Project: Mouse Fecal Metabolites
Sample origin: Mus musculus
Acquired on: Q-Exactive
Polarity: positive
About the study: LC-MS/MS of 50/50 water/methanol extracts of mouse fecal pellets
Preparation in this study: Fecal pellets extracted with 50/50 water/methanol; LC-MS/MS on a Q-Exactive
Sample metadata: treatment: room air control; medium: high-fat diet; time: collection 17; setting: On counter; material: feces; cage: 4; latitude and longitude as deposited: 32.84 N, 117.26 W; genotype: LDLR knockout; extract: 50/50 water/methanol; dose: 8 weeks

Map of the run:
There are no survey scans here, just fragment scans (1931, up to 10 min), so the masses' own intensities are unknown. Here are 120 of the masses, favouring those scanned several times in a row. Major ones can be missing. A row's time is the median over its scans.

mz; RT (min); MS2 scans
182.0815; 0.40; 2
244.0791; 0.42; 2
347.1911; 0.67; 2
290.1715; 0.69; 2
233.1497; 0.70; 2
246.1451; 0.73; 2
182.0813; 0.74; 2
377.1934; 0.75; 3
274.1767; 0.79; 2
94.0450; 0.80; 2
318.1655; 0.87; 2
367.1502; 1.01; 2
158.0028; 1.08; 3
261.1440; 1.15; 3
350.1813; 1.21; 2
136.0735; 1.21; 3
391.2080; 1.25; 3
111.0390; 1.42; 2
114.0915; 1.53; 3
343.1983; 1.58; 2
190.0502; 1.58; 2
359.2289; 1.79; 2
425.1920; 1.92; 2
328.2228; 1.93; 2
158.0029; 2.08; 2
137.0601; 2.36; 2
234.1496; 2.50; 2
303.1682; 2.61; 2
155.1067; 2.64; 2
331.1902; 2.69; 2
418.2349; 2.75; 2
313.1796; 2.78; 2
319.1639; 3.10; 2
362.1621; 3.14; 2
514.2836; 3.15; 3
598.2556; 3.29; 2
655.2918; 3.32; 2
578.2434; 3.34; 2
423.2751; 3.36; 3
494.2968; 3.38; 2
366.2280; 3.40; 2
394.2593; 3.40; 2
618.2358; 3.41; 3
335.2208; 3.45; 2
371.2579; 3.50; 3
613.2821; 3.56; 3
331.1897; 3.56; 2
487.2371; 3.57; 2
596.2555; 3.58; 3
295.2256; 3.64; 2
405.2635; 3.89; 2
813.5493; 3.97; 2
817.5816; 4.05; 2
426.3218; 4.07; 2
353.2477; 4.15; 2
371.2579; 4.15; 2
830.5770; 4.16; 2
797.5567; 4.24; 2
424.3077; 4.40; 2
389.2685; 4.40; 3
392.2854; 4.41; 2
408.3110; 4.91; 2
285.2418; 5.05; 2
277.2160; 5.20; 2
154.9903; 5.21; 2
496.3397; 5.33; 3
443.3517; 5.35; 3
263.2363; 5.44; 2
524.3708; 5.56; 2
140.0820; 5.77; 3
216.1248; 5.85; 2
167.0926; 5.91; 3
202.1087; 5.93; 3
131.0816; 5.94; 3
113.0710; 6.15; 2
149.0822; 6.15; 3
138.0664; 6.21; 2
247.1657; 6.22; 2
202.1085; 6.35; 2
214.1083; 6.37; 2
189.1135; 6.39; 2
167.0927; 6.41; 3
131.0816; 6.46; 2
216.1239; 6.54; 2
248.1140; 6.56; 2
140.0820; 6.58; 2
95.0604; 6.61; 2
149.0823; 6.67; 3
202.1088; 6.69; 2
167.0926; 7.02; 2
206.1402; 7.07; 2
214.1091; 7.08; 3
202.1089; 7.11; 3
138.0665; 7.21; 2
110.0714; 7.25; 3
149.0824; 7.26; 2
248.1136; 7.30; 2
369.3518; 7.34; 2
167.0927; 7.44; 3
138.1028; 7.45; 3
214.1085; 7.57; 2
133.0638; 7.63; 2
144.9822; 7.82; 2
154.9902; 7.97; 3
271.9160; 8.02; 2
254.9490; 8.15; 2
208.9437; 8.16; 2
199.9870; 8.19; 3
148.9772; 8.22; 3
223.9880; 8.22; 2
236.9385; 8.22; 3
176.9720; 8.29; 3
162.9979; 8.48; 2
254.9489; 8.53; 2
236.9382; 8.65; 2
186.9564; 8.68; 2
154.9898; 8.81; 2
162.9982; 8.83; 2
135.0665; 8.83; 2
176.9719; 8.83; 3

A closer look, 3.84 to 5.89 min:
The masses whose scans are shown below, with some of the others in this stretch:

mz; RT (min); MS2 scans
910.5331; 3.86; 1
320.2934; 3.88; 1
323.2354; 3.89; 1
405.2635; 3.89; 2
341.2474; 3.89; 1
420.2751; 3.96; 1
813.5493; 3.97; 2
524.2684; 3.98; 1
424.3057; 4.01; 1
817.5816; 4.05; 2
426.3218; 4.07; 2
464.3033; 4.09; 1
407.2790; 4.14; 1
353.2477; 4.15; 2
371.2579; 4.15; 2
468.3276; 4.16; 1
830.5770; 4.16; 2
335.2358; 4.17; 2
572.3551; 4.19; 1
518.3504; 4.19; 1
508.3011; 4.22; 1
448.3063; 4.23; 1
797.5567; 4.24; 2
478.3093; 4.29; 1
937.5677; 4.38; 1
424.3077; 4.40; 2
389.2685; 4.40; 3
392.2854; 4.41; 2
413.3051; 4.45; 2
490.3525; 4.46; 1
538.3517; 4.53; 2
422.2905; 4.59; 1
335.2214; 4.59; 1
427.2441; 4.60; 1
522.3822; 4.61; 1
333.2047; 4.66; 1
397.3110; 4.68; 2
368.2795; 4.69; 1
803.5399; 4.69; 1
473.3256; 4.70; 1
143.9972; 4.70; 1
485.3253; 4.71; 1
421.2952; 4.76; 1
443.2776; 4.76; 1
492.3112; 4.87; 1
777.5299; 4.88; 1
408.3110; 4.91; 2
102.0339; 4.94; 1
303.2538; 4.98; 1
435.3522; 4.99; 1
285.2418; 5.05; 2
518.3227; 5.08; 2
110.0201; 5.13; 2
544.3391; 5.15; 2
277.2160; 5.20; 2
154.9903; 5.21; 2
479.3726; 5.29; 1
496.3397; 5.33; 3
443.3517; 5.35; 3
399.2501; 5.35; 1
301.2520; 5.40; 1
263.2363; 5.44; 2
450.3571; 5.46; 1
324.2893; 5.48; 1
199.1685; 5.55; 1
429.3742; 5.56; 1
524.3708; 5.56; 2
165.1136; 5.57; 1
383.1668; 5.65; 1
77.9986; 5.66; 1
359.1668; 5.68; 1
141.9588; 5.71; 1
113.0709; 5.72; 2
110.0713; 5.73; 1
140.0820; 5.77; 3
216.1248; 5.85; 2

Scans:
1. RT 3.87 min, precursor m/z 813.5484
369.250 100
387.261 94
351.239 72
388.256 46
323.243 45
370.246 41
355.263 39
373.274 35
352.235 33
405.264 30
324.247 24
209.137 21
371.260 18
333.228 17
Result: Tentative composition C48H77O10+. A better scan would help confirm this. Estimated probability 0.88.
Chance of each structure for C24H38O5 [2M+H]+:
  0.23 3-Dehydrocholic acid, CC(CCC(=O)O)C1CCC2C3C(O)CC4CC(=O)CCC4(C)C3CC(O)C12C
  0.04 3alpha,12beta-Dihydroxy-11-oxo-5beta-cholan-24-oic Acid, CC(CCC(=O)O)C1CCC2C3CCC4CC(O)CCC4(C)C3C(=O)C(O)C12C
  0.04 CC(CCC(=O)O)C1CCC2C3C(O)C(=O)C4CC(O)CCC4(C)C3CCC12C
  0.69 not listed
Peaks:
  323.243 C16H35O6+
  333.228 C17H33O6+
  351.239 C17H35O7+
  355.263 C24H35O2+
  369.250 C17H37O8+
  371.260 C24H35O3+
  373.274 C24H37O3+
  405.264 C24H37O5+

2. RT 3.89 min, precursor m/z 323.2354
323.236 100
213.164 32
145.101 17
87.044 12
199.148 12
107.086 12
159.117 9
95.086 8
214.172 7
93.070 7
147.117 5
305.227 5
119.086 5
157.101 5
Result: The ion is C23H31O+. Estimated probability 0.97.
Peaks:
  93.070 C7H9+
  95.086 C7H11+
  107.086 C8H11+
  119.086 C9H11+
  145.101 C11H13+ loss of C12H18O
  147.117 C11H15+ loss of C12H16O
  157.101 C12H13+ loss of C11H18O
  159.117 C12H15+ loss of C11H16O
  199.148 C15H19+ loss of C8H12O
  213.164 C16H21+ loss of C7H10O
  305.227 C23H29+ loss of H2O
  323.236 C23H31O+ (precursor)

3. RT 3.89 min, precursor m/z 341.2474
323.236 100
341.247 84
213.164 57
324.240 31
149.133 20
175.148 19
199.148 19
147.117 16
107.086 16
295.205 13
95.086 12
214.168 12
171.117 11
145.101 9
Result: Tentative composition C23H33O2+. Estimated probability 0.90.
Peaks:
  95.086 C7H11+
  107.086 C8H11+
  145.101 C11H13+ loss of C12H20O2
  147.117 C11H15+ loss of C12H18O2
  149.133 C11H17+ loss of C12H16O2
  171.117 C13H15+ loss of C10H18O2
  175.148 C13H19+ loss of C10H14O2
  199.148 C15H19+ loss of C8H14O2
  213.164 C16H21+ loss of C7H12O2
  295.205 C21H27O+ loss of C2H6O
  323.236 C23H31O+ loss of H2O
  341.247 C23H33O2+ (precursor)

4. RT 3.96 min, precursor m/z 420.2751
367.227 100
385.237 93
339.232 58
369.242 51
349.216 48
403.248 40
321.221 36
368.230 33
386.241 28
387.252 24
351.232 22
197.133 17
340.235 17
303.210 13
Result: [M+NH4]+ of C24H34O5; probably Dehydrocholic acid, CC(CCC(=O)O)C1CCC2C3C(=O)CC4CC(=O)CCC4(C)C3CC(=O)C12C or a near isomer. Estimated probability 0.86.
Chance of each structure for C24H34O5 [M+NH4]+:
  0.36 Dehydrocholic acid, CC(CCC(=O)O)C1CCC2C3C(=O)CC4CC(=O)CCC4(C)C3CC(=O)C12C
  0.17 CC(CCC(=O)O)C1CCC2C3CC(=O)C4CC(=O)CCC4(C)C3CC(=O)C12C
  0.08 3,12,15-Trioxo-5beta-cholan-24-oic Acid, CC(CCC(=O)O)C1CC(=O)C2C3CCC4CC(=O)CCC4(C)C3CC(=O)C12C
  0.04 CC12C(=O)CC3C(C(=O)CC4(C)CC(=O)CCC34C)C1CCC2CCCC(=O)O
  0.35 not listed
Peaks:
  197.133 C15H17+
  303.210 C23H27+
  321.221 C23H29O+
  339.232 C23H31O2+
  349.216 C24H29O2+
  367.227 C24H31O3+ loss of 2 H2O + NH3
  385.237 C24H33O4+ loss of H2O + NH3
  403.248 C24H35O5+ loss of NH3

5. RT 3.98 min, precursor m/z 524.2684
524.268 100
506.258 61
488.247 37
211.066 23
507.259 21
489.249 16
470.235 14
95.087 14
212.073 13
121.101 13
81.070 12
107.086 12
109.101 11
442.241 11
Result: The ion is C27H42NO7S+. Estimated probability 0.96.
Peaks:
  81.070 C6H9+
  95.087 C7H11+
  107.086 C8H11+
  109.101 C8H13+
  121.101 C9H13+
  212.073 C10H14NO2S+
  442.241 C26H36NO3S+
  470.235 C27H36NO4S+ loss of 3 H2O
  488.247 C27H38NO5S+ loss of 2 H2O
  506.258 C27H40NO6S+ loss of H2O
  524.268 C27H42NO7S+ (precursor)

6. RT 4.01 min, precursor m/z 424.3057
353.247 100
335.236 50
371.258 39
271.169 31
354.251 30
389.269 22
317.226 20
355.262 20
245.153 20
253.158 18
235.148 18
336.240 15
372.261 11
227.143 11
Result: Tentatively 7-Ketodeoxycholic acid, CC(CCC(=O)O)C1CCC2C3C(=O)CC4CC(O)CCC4(C)C3CC(O)C12C (C24H38O5, [M+NH4]+). Estimated probability 0.66. Likely class: Steroids and steroid derivatives.
Chance of each structure for C24H38O5 [M+NH4]+:
  0.66 7-Ketodeoxycholic acid, CC(CCC(=O)O)C1CCC2C3C(=O)CC4CC(O)CCC4(C)C3CC(O)C12C
  0.34 not listed
Peaks:
  227.143 C16H19O+
  335.236 C24H31O+
  353.247 C24H33O2+
  371.258 C24H35O3+ loss of 2 H2O + NH3
  389.269 C24H37O4+ loss of H2O + NH3

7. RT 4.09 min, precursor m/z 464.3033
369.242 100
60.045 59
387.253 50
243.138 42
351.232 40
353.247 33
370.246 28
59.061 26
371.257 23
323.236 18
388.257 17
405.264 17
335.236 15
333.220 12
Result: Small ions: 60.045 C2H6NO+, 59.061 C2H7N2+.

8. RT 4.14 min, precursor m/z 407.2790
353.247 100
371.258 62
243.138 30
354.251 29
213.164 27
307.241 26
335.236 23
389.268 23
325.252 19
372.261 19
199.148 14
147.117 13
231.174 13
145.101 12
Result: 3-alpha-7-beta-12-keto, C24H38O5, [M+H]+, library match (level 2). SMILES CC(CCC(=O)O)C1CCC2C3C(O)CC4CC(O)CCC4(C)C3CC(=O)C12C.
Peaks:
  145.101 C11H13+
  147.117 C11H15+
  199.148 C15H19+
  213.164 C16H21+ loss of C8H18O5
  231.174 C16H23O+ loss of C8H16O4
  307.241 C23H31+
  325.252 C23H33O+
  335.236 C24H31O+
  353.247 C24H33O2+ loss of 3 H2O
  371.258 C24H35O3+ loss of 2 H2O
  389.268 C24H37O4+ loss of H2O

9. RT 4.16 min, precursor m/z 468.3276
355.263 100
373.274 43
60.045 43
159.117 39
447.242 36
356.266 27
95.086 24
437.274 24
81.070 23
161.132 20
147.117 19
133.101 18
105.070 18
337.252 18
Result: The ion is C26H46NO6+. Estimated probability 0.91. Likely class: Steroids and steroid derivatives.
Peaks:
  81.070 C6H9+
  95.086 C7H11+
  105.070 C8H9+
  133.101 C10H13+
  147.117 C11H15+
  159.117 C12H15+
  161.132 C12H17+
  337.252 C24H33O+
  355.263 C24H35O2+
  373.274 C24H37O3+

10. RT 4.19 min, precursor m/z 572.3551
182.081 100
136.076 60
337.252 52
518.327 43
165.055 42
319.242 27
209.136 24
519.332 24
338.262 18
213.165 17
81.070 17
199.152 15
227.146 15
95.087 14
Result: C33H49NO7, [M+H]+: Tyr-CA or an isomer (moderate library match). C1C(O)CCC2(C)C1CC(O)C1C2CC(O)C2(C)C(C(C)CCC(=O)NC(Cc3ccc(O)cc3)C(=O)O)CCC12.
Peaks:
  136.076 C8H10NO+
  165.055 C9H9O3+
  182.081 C9H12NO3+
  213.165 C16H21+
  319.242 C24H31+
  337.252 C24H33O+
  518.327 C33H44NO4+ loss of 3 H2O
  519.332 C30H47O7+ loss of C3H3N

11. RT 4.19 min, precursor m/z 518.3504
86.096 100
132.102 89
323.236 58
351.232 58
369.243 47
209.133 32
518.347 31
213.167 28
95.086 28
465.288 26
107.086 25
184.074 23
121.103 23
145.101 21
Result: Tentative composition C30H48NO6+. Estimated probability 0.54. Likely class: Steroids and steroid derivatives.
Peaks:
  86.096 C5H12N+
  95.086 C7H11+
  107.086 C8H11+
  132.102 C6H14NO2+
  145.101 C11H13+
  209.133 C16H17+
  323.236 C23H31O+ loss of C7H17NO5
  369.243 C24H33O3+ loss of C6H15NO3
  518.347 C30H48NO6+ (precursor)

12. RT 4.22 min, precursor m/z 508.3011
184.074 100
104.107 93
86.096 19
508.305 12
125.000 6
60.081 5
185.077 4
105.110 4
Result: The ion is C24H47NO8P+. Estimated probability 0.94.
Peaks:
  60.081 C3H10N+
  86.096 C5H12N+
  104.107 C5H14NO+
  125.000 C2H6O4P+
  184.074 C5H15NO4P+
  508.305 C24H47NO8P+ (precursor)

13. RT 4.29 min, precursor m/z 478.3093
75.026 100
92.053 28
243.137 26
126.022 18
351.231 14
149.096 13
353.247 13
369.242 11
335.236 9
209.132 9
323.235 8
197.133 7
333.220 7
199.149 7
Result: Formula candidates: C26H44N3O3S+ 0.41.

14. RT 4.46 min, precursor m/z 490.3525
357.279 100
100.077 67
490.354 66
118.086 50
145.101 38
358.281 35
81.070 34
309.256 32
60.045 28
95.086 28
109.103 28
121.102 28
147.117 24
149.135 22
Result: Tentative composition C29H48NO5+. Estimated probability 0.82.
Peaks:
  60.045 C2H6NO+
  81.070 C6H9+
  95.086 C7H11+
  100.077 C5H10NO+
  118.086 C5H12NO2+
  121.102 C9H13+
  145.101 C11H13+
  147.117 C11H15+
  309.256 C23H33+ loss of C6H15NO5
  357.279 C24H37O2+ loss of C5H11NO3
  490.354 C29H48NO5+ (precursor)

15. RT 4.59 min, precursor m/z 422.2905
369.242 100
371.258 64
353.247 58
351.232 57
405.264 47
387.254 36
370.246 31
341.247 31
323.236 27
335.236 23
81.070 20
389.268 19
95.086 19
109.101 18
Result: Tentatively 3a-7,12-diketo-cholanic-acid, CC(CCC(=O)O)C1CCC2C3C(=O)CC4CC(O)CCC4(C)C3CC(=O)C12C or a related isomer (C24H36O5, [M+NH4]+). Estimated probability 0.63. Likely class: Steroids and steroid derivatives.
Chance of each structure for C24H36O5 [M+NH4]+:
  0.33 3a-7,12-diketo-cholanic-acid, CC(CCC(=O)O)C1CCC2C3C(=O)CC4CC(O)CCC4(C)C3CC(=O)C12C
  0.05 3alpha-Hydroxy-1,7-dioxo-5beta-cholan-24-oic Acid, CC(CCC(=O)O)C1CCC2C3C(=O)CC4CC(O)CC(=O)C4(C)C3CCC12C
  0.03 CC(CCC(=O)O)C1CCC2C3CC(=O)C4CC(=O)CCC4(C)C3CC(O)C12C
  0.59 not listed
Peaks:
  81.070 C6H9+
  95.086 C7H11+
  109.101 C8H13+
  323.236 C23H31O+
  341.247 C23H33O2+
  351.232 C24H31O2+
  369.242 C24H33O3+ loss of 2 H2O + NH3
  387.254 C24H35O4+ loss of H2O + NH3
  405.264 C24H37O5+ loss of NH3

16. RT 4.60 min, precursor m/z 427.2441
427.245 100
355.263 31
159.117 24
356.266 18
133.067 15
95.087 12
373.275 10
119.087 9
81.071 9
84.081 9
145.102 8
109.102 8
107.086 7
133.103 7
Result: Comes out with scan 15, and together they fit one molecule, C24H36O5, as [M+NH4]+ there and [M+Na]+ here. Going by this scan only: Small ions: 159.117 C12H15+, 145.102 C11H13+, 109.102 C8H13+, 107.086 C8H11+, 95.087 C7H11+, 84.081 C5H10N+, 81.071 C6H9+. Commonly read as 84.081 (lysine or pipecolate immonium), though other structures fit.

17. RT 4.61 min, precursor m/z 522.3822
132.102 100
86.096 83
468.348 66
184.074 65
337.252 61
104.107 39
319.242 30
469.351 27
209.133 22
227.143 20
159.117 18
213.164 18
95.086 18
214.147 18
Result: C30H51NO6, [M+H]+: Ile/Leu-gMCA or an isomer (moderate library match). CCC(C)C(NC(=O)CCC(C)C1CCC2C3C(O)C(O)C4CC(O)CCC4(C)C3CCC12C)C(=O)O Alternative with the same formula: Ile-CA (CCC(C)C(NC(=O)CCC(C)C1CCC2C3C(O)CC4CC(O)CCC4(C)C3CC(O)C12C)C(=O)O).
Peaks:
  86.096 C5H12N+
  95.086 C7H11+
  132.102 C6H14NO2+
  159.117 C12H15+
  209.133 C16H17+
  213.164 C16H21+
  227.143 C16H19O+
  468.348 C30H46NO3+ loss of 3 H2O

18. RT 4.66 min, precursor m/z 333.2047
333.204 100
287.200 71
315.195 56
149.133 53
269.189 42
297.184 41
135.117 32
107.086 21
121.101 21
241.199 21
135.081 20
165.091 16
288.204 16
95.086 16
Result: C20H29O4+; most likely C20H28O4 as [M+H]+. No structure assigned. Estimated probability 0.92.
Chance of each structure for C20H28O4 [M+H]+:
  0.27 pinusolidic acid, C=C1CCC2C(C)(C(=O)O)CCCC2(C)C1CCC1=CCOC1=O
  0.07 CC1CCC2C3(C)CCCC2(OC3=O)C1(C)CCC1=CC(=O)OC1
  0.66 not listed
Peaks:
  95.086 C7H11+
  107.086 C8H11+
  121.101 C9H13+
  135.081 C9H11O+ loss of C11H18O3
  135.117 C10H15+ loss of C10H14O4
  149.133 C11H17+ loss of C9H12O4
  165.091 C10H13O2+ loss of C10H16O2
  269.189 C19H25O+ loss of CH2O2 + H2O
  287.200 C19H27O2+ loss of CH2O2
  297.184 C20H25O2+ loss of 2 H2O
  315.195 C20H27O3+ loss of H2O
  333.204 C20H29O4+ (precursor)

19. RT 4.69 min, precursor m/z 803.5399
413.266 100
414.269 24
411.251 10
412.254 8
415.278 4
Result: The ion is C48H76NaO8+. Estimated probability 1.00. Likely class: Steroids and steroid derivatives.

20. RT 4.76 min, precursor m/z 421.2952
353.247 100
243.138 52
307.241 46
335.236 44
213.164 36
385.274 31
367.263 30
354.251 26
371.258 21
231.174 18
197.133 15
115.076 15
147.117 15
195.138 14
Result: C25H40O5, [M+H]+, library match (level 2). SMILES COC(=O)CCC(C)C1CCC2C3C(O)CC4CC(O)CCC4(C)C3CC(=O)C12C.
Peaks:
  115.076 C6H11O2+
  147.117 C11H15+
  195.138 C12H19O2+
  197.133 C15H17+
  213.164 C16H21+
  231.174 C16H23O+ loss of C9H18O4
  307.241 C23H31+
  335.236 C24H31O+
  353.247 C24H33O2+
  367.263 C25H35O2+ loss of 3 H2O
  371.258 C24H35O3+
  385.274 C25H37O3+ loss of 2 H2O

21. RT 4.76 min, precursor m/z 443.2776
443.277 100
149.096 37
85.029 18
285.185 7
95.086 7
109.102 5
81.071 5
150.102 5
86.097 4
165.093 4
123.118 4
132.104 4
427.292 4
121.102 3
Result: Comes out with scan 20, and together they fit one molecule, C25H40O5, as [M+H]+ there and [M+Na]+ here. Going by this scan only: Small ions: 121.102 C9H13+, 109.102 C8H13+, 95.086 C7H11+, 86.097 C5H12N+, 85.029 C4H5O2+, 81.071 C6H9+.

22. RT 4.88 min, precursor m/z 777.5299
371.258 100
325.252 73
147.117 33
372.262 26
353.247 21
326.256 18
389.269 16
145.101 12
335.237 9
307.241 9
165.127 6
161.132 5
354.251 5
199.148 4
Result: The ion is C48H73O8+. Estimated probability 1.00. Likely class: Steroids and steroid derivatives.
Peaks:
  145.101 C11H13+
  147.117 C11H15+
  161.132 C12H17+
  165.127 C11H17O+
  199.148 C15H19+
  307.241 C23H31+
  325.252 C23H33O+
  335.237 C24H31O+
  353.247 C24H33O2+
  371.258 C24H35O3+
  389.269 C24H37O4+

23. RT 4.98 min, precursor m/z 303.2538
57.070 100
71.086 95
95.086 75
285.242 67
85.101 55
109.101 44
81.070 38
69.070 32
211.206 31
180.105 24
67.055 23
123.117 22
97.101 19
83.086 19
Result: Lipid MG 14:0 (C17H34O4, [M+H]+), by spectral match. Compound class: monoacylglycerol.
Peaks:
  57.070 C4H9+
  67.055 C5H7+
  69.070 C5H9+
  71.086 C5H11+
  81.070 C6H9+
  83.086 C6H11+
  85.101 C6H13+
  95.086 C7H11+
  97.101 C7H13+
  109.101 C8H13+
  123.117 C9H15+
  211.206 C14H27O+ loss of C3H8O3
  285.242 C17H33O3+ loss of H2O

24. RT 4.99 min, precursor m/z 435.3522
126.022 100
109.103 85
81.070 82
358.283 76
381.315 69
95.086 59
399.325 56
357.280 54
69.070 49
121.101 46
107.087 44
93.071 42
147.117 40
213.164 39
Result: Small ions: 147.117 C11H15+, 121.101 C9H13+, 109.103 C8H13+, 107.087 C8H11+, 95.086 C7H11+, 93.071 C7H9+, 81.070 C6H9+, 69.070 C5H9+.

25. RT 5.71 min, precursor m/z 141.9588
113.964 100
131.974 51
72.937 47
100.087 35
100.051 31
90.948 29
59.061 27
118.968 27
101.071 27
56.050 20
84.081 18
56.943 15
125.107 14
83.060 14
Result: Likely iron adduct ion: FeC3H4NO2+. A better scan would help confirm this. Estimated probability 0.95.

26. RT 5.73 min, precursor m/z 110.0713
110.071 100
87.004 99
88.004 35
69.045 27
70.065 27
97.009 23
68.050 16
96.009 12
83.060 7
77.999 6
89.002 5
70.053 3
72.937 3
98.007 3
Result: The ion is C5H8N3+. A better scan would help confirm this.

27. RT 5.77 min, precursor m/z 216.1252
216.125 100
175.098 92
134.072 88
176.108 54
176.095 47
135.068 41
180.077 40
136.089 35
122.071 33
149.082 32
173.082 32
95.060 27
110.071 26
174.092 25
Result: The ion is C11H14N5+. A better scan would help confirm this. Estimated probability 0.90.
Peaks:
  95.060 C5H7N2+ loss of C6H7N3
  110.071 C5H8N3+ loss of C6H6N2
  122.071 C6H8N3+ loss of C5H6N2
  134.072 C7H8N3+ loss of C4H6N2
  149.082 C7H9N4+ loss of C4H5N
  173.082 C9H9N4+ loss of C2H5N
  175.098 C9H11N4+ loss of C2H3N
  216.125 C11H14N5+ (precursor)

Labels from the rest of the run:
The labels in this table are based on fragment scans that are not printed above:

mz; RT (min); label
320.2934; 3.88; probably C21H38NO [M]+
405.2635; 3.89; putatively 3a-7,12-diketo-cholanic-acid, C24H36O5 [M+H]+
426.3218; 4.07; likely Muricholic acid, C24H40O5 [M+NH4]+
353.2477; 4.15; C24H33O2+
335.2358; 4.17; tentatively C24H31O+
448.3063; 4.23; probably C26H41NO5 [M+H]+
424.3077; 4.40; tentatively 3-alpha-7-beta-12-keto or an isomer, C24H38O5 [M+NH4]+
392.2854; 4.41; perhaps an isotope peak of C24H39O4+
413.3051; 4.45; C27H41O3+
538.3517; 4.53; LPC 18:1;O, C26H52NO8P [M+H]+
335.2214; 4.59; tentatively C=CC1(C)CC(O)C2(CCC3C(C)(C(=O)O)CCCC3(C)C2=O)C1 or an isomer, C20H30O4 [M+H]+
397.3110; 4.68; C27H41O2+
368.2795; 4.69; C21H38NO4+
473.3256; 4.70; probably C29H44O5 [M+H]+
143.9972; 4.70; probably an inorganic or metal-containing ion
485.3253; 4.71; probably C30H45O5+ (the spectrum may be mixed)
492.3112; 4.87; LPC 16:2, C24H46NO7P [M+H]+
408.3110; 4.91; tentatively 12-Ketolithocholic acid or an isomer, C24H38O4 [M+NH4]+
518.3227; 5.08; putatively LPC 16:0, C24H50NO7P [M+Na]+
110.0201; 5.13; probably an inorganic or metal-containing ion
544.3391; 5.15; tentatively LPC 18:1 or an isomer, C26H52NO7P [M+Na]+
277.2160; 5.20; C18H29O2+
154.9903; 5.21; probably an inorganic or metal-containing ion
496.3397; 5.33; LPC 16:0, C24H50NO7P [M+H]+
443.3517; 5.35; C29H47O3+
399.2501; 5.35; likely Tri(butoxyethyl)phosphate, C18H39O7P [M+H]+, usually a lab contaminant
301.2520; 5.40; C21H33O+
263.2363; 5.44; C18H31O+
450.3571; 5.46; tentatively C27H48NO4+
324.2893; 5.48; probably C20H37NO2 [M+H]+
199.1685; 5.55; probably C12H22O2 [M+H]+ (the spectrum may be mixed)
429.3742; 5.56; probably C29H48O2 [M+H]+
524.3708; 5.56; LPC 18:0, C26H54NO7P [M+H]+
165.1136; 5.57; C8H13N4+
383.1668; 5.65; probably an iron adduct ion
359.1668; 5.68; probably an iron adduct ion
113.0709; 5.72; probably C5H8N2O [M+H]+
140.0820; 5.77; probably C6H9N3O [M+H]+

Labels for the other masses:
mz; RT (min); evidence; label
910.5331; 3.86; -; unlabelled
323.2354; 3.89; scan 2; C23H31O+
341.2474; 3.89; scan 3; tentatively C23H33O2+
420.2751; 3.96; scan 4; likely Dehydrocholic acid or an isomer, C24H34O5 [M+NH4]+
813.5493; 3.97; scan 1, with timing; probably [2M+H]+ of the molecule that gives 424.3057 (tentatively 7-Ketodeoxycholic acid)
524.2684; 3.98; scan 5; C27H42NO7S+
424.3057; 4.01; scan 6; tentatively 7-Ketodeoxycholic acid, C24H38O5 [M+NH4]+
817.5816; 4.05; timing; probably [2M+H]+ of the molecule that gives 426.3218 (likely Muricholic acid)
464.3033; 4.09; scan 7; unlabelled
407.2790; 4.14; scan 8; putatively 3-alpha-7-beta-12-keto, C24H38O5 [M+H]+
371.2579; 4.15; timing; probably [M+H-2H2O]+ of the molecule that gives 407.2790 (putatively 3-alpha-7-beta-12-keto)
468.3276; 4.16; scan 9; C26H46NO6+
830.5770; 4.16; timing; probably [2M+NH4]+ of the molecule that gives 407.2790 (putatively 3-alpha-7-beta-12-keto)
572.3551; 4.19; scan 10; tentatively Tyr-CA or an isomer, C33H49NO7 [M+H]+
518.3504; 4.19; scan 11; tentatively C30H48NO6+
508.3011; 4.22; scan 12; C24H47NO8P+
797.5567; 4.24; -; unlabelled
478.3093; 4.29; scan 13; unlabelled
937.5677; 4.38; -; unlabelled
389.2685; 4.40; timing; probably [M+H-H2O]+ of the molecule that gives 424.3077 (tentatively 3-alpha-7-beta-12-keto or an isomer)
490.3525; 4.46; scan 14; tentatively C29H48NO5+
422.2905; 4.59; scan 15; tentatively 3a-7,12-diketo-cholanic-acid or an isomer, C24H36O5 [M+NH4]+
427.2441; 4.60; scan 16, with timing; probably [M+Na]+ of the molecule that gives 422.2905 (tentatively 3a-7,12-diketo-cholanic-acid or an isomer)
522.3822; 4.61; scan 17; tentatively Ile/Leu-gMCA or an isomer, C30H51NO6 [M+H]+
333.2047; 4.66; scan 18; probably C20H28O4 [M+H]+
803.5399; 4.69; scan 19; C48H76NaO8+
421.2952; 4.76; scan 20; putatively COC(=O)CCC(C)C1CCC2C3C(O)CC4CC(O)CCC4(C)C3CC(=O)C12C, C25H40O5 [M+H]+
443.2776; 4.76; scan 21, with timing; probably [M+Na]+ of the molecule that gives 421.2952 (C25H40O5)
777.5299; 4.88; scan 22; C48H73O8+
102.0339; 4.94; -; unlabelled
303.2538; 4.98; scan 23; putatively MG 14:0, C17H34O4 [M+H]+
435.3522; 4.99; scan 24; unlabelled
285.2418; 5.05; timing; probably [M+H-H2O]+ of the molecule that gives 303.2538 (putatively MG 14:0)
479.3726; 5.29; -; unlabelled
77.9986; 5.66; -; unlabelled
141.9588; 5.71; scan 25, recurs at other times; probably an iron adduct ion (perhaps background, or a peak's tail)
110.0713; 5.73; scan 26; probably C5H8N3+
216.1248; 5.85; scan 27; probably C11H14N5+

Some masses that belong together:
- At 4.01 min, 2 masses probably come from one molecule, tentatively 7-Ketodeoxycholic acid (C24H38O5): 424.3057 [M+NH4]+ and 813.5493 [2M+H]+.
- At 4.07 min, 2 masses probably come from one molecule, likely Muricholic acid (C24H40O5): 426.3218 [M+NH4]+ and 817.5816 [2M+H]+.
- At 4.14 min, 3 masses probably come from one molecule, putatively 3-alpha-7-beta-12-keto (C24H38O5): 407.2790 [M+H]+, 371.2579 [M+H-2H2O]+ and 830.5770 [2M+NH4]+.
- At 4.40 min, 2 masses probably come from one molecule, tentatively 3-alpha-7-beta-12-keto or an isomer (C24H38O5): 424.3077 [M+NH4]+ and 389.2685 [M+H-H2O]+.
- At 4.59 min, 2 masses probably come from one molecule, tentatively 3a-7,12-diketo-cholanic-acid or an isomer (C24H36O5): 422.2905 [M+NH4]+ and 427.2441 [M+Na]+.
- At 4.76 min, 2 masses probably come from one molecule, putatively COC(=O)CCC(C)C1CCC2C3C(O)CC4CC(O)CCC4(C)C3CC(=O)C12C (C25H40O5): 421.2952 [M+H]+ and 443.2776 [M+Na]+.
- At 4.98 min, 2 masses probably come from one molecule, putatively MG 14:0 (C17H34O4): 303.2538 [M+H]+ and 285.2418 [M+H-H2O]+.